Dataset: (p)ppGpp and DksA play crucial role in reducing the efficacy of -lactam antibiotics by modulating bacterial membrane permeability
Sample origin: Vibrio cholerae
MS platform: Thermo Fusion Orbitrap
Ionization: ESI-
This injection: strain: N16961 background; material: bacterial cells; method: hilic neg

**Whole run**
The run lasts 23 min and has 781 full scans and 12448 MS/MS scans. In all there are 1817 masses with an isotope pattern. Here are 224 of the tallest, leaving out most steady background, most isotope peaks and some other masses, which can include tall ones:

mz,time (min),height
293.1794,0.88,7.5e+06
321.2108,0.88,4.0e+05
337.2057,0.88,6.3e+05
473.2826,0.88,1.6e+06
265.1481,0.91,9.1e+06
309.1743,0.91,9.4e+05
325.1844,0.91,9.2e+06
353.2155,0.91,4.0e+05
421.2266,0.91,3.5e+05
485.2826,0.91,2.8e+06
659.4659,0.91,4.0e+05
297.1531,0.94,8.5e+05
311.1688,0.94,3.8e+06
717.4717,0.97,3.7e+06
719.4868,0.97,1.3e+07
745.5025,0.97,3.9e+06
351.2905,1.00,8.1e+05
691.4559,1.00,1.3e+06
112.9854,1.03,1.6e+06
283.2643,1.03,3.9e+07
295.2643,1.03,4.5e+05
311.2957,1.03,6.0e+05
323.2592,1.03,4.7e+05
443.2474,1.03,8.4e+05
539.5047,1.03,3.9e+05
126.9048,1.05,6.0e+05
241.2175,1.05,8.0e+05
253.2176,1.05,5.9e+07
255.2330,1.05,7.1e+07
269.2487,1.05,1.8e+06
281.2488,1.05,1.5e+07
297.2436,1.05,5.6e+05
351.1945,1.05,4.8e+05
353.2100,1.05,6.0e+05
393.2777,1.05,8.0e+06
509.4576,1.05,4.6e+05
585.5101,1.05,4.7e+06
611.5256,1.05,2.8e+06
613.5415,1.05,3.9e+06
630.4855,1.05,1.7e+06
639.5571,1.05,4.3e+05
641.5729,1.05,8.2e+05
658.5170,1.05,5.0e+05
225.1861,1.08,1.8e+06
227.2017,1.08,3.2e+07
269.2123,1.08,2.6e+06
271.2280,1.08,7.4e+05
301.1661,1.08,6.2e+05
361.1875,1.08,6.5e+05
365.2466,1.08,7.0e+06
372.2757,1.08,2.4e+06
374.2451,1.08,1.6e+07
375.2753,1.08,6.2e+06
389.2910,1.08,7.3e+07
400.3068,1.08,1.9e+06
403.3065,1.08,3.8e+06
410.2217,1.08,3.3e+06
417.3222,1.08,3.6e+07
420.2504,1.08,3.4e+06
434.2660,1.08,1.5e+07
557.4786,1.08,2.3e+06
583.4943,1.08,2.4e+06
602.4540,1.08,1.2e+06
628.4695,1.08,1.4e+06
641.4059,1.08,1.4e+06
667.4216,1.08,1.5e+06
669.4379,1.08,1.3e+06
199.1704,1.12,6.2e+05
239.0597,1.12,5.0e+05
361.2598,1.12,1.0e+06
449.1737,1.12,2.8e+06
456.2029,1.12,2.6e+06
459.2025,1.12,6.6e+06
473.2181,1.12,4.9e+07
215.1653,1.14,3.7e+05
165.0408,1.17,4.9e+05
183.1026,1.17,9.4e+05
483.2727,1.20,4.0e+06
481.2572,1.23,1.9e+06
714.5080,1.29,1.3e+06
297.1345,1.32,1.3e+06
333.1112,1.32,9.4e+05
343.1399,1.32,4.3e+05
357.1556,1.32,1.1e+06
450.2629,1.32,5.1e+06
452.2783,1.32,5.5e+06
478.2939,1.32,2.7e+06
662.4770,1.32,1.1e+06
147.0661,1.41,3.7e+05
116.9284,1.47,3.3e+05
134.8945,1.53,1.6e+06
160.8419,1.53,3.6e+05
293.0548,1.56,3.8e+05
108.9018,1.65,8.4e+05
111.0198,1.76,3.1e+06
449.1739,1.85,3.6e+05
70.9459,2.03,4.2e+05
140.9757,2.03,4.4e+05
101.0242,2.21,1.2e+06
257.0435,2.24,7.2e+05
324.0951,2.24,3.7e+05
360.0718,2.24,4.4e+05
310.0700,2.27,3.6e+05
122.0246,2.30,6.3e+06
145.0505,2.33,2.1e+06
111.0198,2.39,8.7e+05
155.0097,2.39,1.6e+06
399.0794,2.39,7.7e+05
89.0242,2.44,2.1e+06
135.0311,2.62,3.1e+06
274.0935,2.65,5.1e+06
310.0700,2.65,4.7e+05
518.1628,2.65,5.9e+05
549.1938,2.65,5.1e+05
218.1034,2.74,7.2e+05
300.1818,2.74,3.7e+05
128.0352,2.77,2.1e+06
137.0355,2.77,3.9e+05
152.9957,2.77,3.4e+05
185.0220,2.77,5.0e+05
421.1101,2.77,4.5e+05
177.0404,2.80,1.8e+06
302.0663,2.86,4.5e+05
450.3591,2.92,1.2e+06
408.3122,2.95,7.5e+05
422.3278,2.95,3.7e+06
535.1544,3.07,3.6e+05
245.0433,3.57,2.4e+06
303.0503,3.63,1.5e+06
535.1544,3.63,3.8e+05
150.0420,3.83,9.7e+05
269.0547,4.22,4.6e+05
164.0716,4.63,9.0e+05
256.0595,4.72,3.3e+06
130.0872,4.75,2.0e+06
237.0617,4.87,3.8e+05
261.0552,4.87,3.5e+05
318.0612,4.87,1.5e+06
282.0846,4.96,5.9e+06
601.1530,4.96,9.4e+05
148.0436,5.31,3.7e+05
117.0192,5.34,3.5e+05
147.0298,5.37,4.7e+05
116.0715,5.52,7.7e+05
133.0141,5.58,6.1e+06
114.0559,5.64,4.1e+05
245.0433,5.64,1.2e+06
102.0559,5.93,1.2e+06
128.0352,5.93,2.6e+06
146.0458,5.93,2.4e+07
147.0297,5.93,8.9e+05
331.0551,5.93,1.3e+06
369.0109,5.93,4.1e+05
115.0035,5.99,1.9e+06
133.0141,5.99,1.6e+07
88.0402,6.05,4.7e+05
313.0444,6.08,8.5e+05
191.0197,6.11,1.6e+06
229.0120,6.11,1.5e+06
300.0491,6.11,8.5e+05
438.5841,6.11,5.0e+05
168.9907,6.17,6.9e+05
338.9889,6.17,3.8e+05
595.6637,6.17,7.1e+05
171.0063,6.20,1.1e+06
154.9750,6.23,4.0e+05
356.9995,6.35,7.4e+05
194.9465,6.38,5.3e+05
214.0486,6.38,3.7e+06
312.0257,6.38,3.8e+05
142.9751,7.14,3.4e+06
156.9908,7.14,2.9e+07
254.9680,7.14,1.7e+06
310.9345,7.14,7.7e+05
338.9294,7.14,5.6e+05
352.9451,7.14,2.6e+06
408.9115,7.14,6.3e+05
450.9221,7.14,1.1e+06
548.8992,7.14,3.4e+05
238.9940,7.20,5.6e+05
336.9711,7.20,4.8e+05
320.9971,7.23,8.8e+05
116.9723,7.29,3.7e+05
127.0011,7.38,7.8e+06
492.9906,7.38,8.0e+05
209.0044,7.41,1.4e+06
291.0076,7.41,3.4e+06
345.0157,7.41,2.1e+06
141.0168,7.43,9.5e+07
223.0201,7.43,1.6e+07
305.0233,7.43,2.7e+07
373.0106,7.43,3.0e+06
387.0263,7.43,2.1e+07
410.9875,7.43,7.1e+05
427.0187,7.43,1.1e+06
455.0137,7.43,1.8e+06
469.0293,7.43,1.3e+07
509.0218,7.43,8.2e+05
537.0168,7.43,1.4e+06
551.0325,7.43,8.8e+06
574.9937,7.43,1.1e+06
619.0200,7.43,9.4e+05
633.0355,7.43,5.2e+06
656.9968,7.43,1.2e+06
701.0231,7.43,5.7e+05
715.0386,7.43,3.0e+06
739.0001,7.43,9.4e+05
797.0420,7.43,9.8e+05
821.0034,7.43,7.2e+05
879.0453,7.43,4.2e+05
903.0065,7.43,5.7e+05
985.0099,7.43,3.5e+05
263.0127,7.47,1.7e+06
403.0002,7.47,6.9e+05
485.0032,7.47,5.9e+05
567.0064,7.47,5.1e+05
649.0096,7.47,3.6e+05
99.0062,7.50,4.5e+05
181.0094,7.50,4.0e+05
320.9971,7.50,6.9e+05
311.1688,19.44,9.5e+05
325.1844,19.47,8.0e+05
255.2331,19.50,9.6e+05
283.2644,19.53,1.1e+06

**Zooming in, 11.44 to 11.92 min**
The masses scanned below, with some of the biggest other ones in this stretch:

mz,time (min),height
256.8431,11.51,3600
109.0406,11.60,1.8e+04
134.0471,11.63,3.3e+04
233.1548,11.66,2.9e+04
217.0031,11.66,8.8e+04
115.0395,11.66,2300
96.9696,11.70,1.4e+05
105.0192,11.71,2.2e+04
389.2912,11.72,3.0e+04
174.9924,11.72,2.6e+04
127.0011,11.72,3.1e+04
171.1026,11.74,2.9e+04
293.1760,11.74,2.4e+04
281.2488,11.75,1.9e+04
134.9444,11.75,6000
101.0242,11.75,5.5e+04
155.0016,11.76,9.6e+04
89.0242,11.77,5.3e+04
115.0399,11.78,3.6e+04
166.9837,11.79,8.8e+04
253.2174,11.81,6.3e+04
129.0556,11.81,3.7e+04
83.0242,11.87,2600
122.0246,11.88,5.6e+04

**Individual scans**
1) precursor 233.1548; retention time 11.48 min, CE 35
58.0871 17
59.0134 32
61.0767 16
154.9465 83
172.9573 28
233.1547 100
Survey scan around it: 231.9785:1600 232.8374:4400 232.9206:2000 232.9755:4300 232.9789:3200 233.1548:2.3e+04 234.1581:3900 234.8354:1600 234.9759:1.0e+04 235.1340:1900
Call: Ion formula probably C15H21O2-. This scan alone may not settle the call. Some main peaks are unassigned, so the spectrum may be mixed.

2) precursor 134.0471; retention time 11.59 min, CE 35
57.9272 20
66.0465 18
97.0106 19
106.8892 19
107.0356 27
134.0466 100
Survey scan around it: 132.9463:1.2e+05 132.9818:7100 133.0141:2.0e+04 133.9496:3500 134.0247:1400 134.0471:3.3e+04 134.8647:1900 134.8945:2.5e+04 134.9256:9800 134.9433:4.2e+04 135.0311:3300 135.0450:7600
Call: Composition C5H4N5-; not identified further. This scan alone may not settle the call.

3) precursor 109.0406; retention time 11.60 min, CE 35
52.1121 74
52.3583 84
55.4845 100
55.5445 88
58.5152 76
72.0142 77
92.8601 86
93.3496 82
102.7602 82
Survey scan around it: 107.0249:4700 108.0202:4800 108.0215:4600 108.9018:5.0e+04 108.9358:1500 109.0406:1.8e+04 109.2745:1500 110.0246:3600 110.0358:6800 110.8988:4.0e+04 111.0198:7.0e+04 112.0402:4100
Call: Ion formula probably C5H5N2O-. This scan alone may not settle the call. Some main peaks are unassigned, so the spectrum may be mixed. The spectrum may be mixed.

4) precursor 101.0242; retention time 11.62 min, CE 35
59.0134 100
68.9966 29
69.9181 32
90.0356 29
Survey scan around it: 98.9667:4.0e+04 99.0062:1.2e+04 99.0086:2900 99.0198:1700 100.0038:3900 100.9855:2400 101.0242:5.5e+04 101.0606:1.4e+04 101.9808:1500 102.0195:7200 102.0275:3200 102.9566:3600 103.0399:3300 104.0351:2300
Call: Composition C4H5O3-; not identified further. This scan alone may not settle the call. Estimated probability 0.98.
Fragment ions: 59.0134: C2H3O2- (loss of C2H2O)

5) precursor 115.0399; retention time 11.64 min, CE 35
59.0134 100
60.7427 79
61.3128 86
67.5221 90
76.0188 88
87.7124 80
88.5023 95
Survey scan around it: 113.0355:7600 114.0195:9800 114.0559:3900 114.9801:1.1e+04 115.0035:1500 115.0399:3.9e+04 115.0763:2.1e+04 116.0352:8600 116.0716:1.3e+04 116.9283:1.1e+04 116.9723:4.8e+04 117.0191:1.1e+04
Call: Composition C5H7O3-; not identified further. This scan alone may not settle the call. Some main peaks are unassigned, so the spectrum may be mixed.

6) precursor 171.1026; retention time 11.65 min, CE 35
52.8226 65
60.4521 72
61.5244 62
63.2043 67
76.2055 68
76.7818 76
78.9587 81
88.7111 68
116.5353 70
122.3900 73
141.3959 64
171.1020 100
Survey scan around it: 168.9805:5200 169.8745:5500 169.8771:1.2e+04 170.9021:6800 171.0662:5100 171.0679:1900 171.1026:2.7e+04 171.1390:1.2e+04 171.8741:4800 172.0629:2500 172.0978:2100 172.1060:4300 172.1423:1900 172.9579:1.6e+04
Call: Composition C9H15O3-; not identified further. This scan alone may not settle the call. Some main peaks are unassigned, so the spectrum may be mixed.

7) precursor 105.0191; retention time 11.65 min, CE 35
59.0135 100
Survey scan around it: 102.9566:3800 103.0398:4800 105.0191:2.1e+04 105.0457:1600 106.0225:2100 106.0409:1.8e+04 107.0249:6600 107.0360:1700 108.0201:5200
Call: Composition C3H5O4-; not identified further. This scan alone may not settle the call. Estimated probability 0.98.
Fragment ions: 59.0135: C2H3O2- (loss of CH2O2)

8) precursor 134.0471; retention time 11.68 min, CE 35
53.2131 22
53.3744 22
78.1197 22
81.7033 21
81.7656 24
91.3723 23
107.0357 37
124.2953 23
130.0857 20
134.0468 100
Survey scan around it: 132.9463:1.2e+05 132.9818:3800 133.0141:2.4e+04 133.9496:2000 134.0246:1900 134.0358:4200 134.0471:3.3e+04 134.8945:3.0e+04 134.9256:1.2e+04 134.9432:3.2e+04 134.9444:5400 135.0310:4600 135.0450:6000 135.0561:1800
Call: Composition C5H4N5-; not identified further. This scan alone may not settle the call. Some main peaks are unassigned, so the spectrum may be mixed.

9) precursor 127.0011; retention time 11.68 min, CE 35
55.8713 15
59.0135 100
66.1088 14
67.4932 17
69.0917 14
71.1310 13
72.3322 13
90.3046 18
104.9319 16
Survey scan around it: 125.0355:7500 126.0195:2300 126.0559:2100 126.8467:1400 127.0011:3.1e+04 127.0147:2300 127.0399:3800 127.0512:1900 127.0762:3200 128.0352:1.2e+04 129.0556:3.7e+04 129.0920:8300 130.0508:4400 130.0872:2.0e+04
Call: Ion formula probably C3H4NaO4-. Another ion of the same compound would help confirm this. Some main peaks are unassigned, so the spectrum may be mixed.

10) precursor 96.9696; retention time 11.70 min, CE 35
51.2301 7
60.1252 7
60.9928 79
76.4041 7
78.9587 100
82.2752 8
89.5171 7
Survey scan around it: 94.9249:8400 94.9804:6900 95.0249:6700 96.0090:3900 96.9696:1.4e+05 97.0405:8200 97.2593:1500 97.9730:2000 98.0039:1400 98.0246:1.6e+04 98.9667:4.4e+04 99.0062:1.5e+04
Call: CH2ClO3-; most likely CH3ClO3 as [M-H]-. No structure assigned. This scan alone may not settle the call. Estimated probability 0.77.
Possible structures (probability): 0.24 chloromethanetriol, OC(O)(O)Cl as [M-H]-; 0.06 Carbonic acid, O=C(O)O as [M+Cl]-; 0.70 not listed
Fragment ions: 78.9587: CClO2- (loss of H2O); 60.9928: CHO3- (loss of HCl)

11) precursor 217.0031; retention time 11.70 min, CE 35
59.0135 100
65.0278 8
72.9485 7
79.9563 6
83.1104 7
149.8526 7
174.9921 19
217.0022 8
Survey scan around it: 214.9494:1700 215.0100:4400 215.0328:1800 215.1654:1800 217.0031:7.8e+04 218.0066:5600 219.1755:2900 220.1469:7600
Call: Tentative formulas, best first: C4H11O6P2- 0.18. Losses from the precursor: C2H2O to 174.9921.

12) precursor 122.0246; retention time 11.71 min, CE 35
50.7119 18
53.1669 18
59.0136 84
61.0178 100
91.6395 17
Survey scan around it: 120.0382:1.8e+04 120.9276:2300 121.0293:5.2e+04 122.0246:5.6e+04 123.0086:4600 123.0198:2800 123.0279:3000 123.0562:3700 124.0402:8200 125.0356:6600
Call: Ion formula probably C6H4NO2-. This scan alone may not settle the call.

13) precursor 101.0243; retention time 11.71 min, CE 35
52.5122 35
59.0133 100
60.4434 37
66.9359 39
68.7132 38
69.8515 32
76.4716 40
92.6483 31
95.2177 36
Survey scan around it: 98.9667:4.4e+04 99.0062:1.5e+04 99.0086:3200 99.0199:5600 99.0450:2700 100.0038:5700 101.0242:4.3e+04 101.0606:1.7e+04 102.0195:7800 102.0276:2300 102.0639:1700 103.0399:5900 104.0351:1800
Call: Composition C4H5O3-; not identified further. This scan alone may not settle the call. Some main peaks are unassigned, so the spectrum may be mixed.

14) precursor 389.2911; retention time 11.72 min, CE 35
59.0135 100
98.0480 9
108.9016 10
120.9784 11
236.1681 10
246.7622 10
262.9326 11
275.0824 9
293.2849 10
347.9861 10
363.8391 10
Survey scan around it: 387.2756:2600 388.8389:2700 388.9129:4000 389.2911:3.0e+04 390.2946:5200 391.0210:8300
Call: Ion formula probably C21H41O6-. Estimated probability 0.83.
Fragment ions: 293.2849: C20H37O- (loss of CH4O5); 59.0135: C2H3O2-

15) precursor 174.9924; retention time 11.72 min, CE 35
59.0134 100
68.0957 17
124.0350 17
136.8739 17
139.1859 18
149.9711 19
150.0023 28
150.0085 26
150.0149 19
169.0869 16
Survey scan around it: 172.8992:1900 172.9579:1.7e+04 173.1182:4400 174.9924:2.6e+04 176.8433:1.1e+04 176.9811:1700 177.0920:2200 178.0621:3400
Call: No confident match or formula.

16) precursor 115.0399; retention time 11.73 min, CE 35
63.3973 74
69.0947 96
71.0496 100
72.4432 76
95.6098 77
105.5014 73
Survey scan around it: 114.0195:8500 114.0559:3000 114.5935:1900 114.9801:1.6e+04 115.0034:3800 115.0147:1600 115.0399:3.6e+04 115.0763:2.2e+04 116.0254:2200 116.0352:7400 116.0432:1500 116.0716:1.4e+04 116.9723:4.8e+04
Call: Composition C5H7O3-; not identified further. This scan alone may not settle the call. Some main peaks are unassigned, so the spectrum may be mixed. The spectrum may be mixed.

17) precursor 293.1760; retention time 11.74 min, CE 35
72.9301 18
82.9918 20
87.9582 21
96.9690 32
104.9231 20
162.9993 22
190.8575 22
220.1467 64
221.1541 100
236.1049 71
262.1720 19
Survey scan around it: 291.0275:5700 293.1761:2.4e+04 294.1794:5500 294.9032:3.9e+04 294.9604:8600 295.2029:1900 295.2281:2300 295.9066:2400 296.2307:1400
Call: Composition C17H25O4-; not identified further. This scan alone may not settle the call. Estimated probability 0.92.
Fragment ions: 236.1049: C13H16O4-•; 221.1541: C14H21O2- (loss of C3H4O2); 220.1467: C14H20O2-•

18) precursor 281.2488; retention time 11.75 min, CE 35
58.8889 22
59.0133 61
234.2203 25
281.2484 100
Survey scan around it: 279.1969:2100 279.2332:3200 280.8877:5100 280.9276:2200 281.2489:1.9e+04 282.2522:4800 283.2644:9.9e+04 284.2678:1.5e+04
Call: Ion formula probably C18H33O2-. Estimated probability 0.64.
Fragment ions: 281.2484: precursor; 59.0133: C2H3O2-

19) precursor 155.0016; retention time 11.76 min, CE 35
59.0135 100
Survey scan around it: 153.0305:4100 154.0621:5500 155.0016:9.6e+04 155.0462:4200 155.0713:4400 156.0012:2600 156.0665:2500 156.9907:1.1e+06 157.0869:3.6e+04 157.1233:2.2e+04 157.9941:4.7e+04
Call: Ion formula probably C3H7O5S-. This spectrum alone may not be enough to confirm it. Estimated probability 0.78.
Possible structures for C3H8O5S [M-H]- (probability): 0.45 LLQ, O=S(=O)(O)CC(O)CO; 0.03 2,2-dihydroxypropane-1-sulfonic acid, CC(O)(O)CS(=O)(=O)O; 0.52 not listed
Fragment ions: 59.0135: C2H3O2- (loss of CH4O3S)

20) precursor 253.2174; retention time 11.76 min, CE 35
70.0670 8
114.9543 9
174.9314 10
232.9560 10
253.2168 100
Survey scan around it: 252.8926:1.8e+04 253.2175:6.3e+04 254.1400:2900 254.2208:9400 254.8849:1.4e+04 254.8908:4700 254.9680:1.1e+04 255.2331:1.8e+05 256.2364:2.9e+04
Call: Ion formula probably C16H29O2-.

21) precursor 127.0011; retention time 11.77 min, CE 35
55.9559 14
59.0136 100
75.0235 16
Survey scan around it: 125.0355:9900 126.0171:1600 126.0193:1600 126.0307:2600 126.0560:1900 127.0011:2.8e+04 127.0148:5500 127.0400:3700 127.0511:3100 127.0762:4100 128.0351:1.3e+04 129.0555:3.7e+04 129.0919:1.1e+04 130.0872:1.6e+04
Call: C3H4NaO4-; most likely C3H6O4 as [M+Na-2H]-. No structure assigned. Another ion of the same compound would help confirm this. Estimated probability 0.73.
Fragment ions: 59.0136: C2H3O2- (loss of CHNaO2)

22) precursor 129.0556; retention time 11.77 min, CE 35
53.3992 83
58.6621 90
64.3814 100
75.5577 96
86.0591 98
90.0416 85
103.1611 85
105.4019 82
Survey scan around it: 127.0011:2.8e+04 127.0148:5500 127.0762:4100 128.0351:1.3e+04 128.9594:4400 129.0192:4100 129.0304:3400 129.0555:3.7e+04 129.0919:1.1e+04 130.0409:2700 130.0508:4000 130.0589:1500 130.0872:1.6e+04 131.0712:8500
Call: Ion formula probably C6H9O3-. This scan alone may not settle the call. Some main peaks are unassigned, so the spectrum may be mixed.

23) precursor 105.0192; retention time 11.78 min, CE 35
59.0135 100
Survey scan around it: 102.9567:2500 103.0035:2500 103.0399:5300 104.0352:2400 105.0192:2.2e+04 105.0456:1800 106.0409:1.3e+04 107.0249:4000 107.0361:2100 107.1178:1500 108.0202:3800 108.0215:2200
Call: Composition C3H5O4-; not identified further. This scan alone may not settle the call. Estimated probability 0.98.
Fragment ions: 59.0135: C2H3O2- (loss of CH2O2)

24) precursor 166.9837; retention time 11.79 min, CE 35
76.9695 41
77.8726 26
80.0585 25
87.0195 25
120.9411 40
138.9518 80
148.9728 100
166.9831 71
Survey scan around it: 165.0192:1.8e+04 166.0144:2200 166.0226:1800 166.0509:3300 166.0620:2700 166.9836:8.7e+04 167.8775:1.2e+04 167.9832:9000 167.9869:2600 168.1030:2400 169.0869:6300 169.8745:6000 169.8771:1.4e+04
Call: Reads as inorganic or metal-containing ion. Estimated probability 0.80.

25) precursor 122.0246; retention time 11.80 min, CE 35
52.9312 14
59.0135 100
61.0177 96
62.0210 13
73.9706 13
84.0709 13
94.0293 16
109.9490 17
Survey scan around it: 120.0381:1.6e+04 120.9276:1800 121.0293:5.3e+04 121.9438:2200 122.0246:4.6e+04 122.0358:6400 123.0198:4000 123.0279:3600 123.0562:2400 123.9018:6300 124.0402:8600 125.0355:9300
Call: Ion formula probably C6H4NO2-.

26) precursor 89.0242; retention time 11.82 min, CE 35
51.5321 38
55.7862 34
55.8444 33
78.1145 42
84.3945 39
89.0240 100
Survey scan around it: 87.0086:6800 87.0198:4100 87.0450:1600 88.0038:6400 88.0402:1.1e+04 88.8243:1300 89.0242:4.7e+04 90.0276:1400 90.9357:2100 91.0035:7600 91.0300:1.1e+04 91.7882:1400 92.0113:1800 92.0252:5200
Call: Ion formula probably C3H5O3-. Possibly formed in the source. Some main peaks are unassigned, so the spectrum may be mixed.

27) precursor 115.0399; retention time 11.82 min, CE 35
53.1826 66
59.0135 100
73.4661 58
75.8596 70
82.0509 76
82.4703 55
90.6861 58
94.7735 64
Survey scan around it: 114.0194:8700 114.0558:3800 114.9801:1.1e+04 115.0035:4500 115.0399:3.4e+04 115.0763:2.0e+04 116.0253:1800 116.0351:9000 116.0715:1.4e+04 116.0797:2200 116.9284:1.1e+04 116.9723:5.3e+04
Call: Composition C5H7O3-; not identified further. This scan alone may not settle the call. Some main peaks are unassigned, so the spectrum may be mixed. The spectrum may be mixed.

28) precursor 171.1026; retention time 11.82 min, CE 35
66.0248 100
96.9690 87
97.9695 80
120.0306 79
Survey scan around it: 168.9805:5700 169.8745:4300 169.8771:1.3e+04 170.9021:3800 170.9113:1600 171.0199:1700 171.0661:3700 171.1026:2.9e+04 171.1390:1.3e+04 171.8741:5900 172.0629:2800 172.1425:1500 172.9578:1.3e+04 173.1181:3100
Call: Ion formula probably C9H15O3-. Some main peaks are unassigned, so the spectrum may be mixed.

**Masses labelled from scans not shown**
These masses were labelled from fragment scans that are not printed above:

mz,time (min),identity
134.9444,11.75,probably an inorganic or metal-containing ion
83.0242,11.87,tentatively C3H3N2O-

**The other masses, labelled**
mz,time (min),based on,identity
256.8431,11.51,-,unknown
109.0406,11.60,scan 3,tentatively C5H5N2O- (the spectrum may be mixed)
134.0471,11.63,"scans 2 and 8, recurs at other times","probably C5H4N5- (perhaps background, or a peak's tail)"
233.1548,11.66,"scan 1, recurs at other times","tentatively C15H21O2- (the spectrum may be mixed) (perhaps background, or a peak's tail)"
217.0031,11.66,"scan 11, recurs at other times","unknown (perhaps background, or a peak's tail)"
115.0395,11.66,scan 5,probably C5H7O3- (the spectrum may be mixed)
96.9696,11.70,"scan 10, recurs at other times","probably CH3ClO3 [M-H]- (perhaps background, or a peak's tail)"
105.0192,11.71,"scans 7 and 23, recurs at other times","probably C3H5O4- (perhaps background, or a peak's tail)"
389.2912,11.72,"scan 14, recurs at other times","tentatively C21H41O6- (perhaps background, or a peak's tail)"
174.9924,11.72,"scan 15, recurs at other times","unknown (perhaps background, or a peak's tail)"
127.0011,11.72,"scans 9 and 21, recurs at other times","probably C3H6O4 [M+Na-2H]- (perhaps background, or a peak's tail)"
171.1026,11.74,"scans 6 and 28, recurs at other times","probably C9H15O3- (the spectrum may be mixed) (perhaps background, or a peak's tail)"
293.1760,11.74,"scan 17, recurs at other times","probably C17H25O4- (perhaps background, or a peak's tail)"
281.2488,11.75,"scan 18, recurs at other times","tentatively C18H33O2- (perhaps background, or a peak's tail)"
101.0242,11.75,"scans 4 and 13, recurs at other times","probably C4H5O3- (perhaps background, or a peak's tail)"
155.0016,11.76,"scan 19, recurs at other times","tentatively C3H7O5S- (perhaps background, or a peak's tail)"
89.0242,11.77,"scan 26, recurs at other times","tentatively C3H5O3- (the spectrum may be mixed) (perhaps background, or a peak's tail)"
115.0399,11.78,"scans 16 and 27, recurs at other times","probably C5H7O3- (the spectrum may be mixed) (perhaps background, or a peak's tail)"
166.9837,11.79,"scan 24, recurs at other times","probably an inorganic or metal-containing ion (perhaps background, or a peak's tail)"
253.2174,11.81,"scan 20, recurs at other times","tentatively C16H29O2- (perhaps background, or a peak's tail)"
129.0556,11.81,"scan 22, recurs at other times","tentatively C6H9O3- (the spectrum may be mixed) (perhaps background, or a peak's tail)"
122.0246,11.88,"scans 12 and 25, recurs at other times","tentatively C6H4NO2- (perhaps background, or a peak's tail)"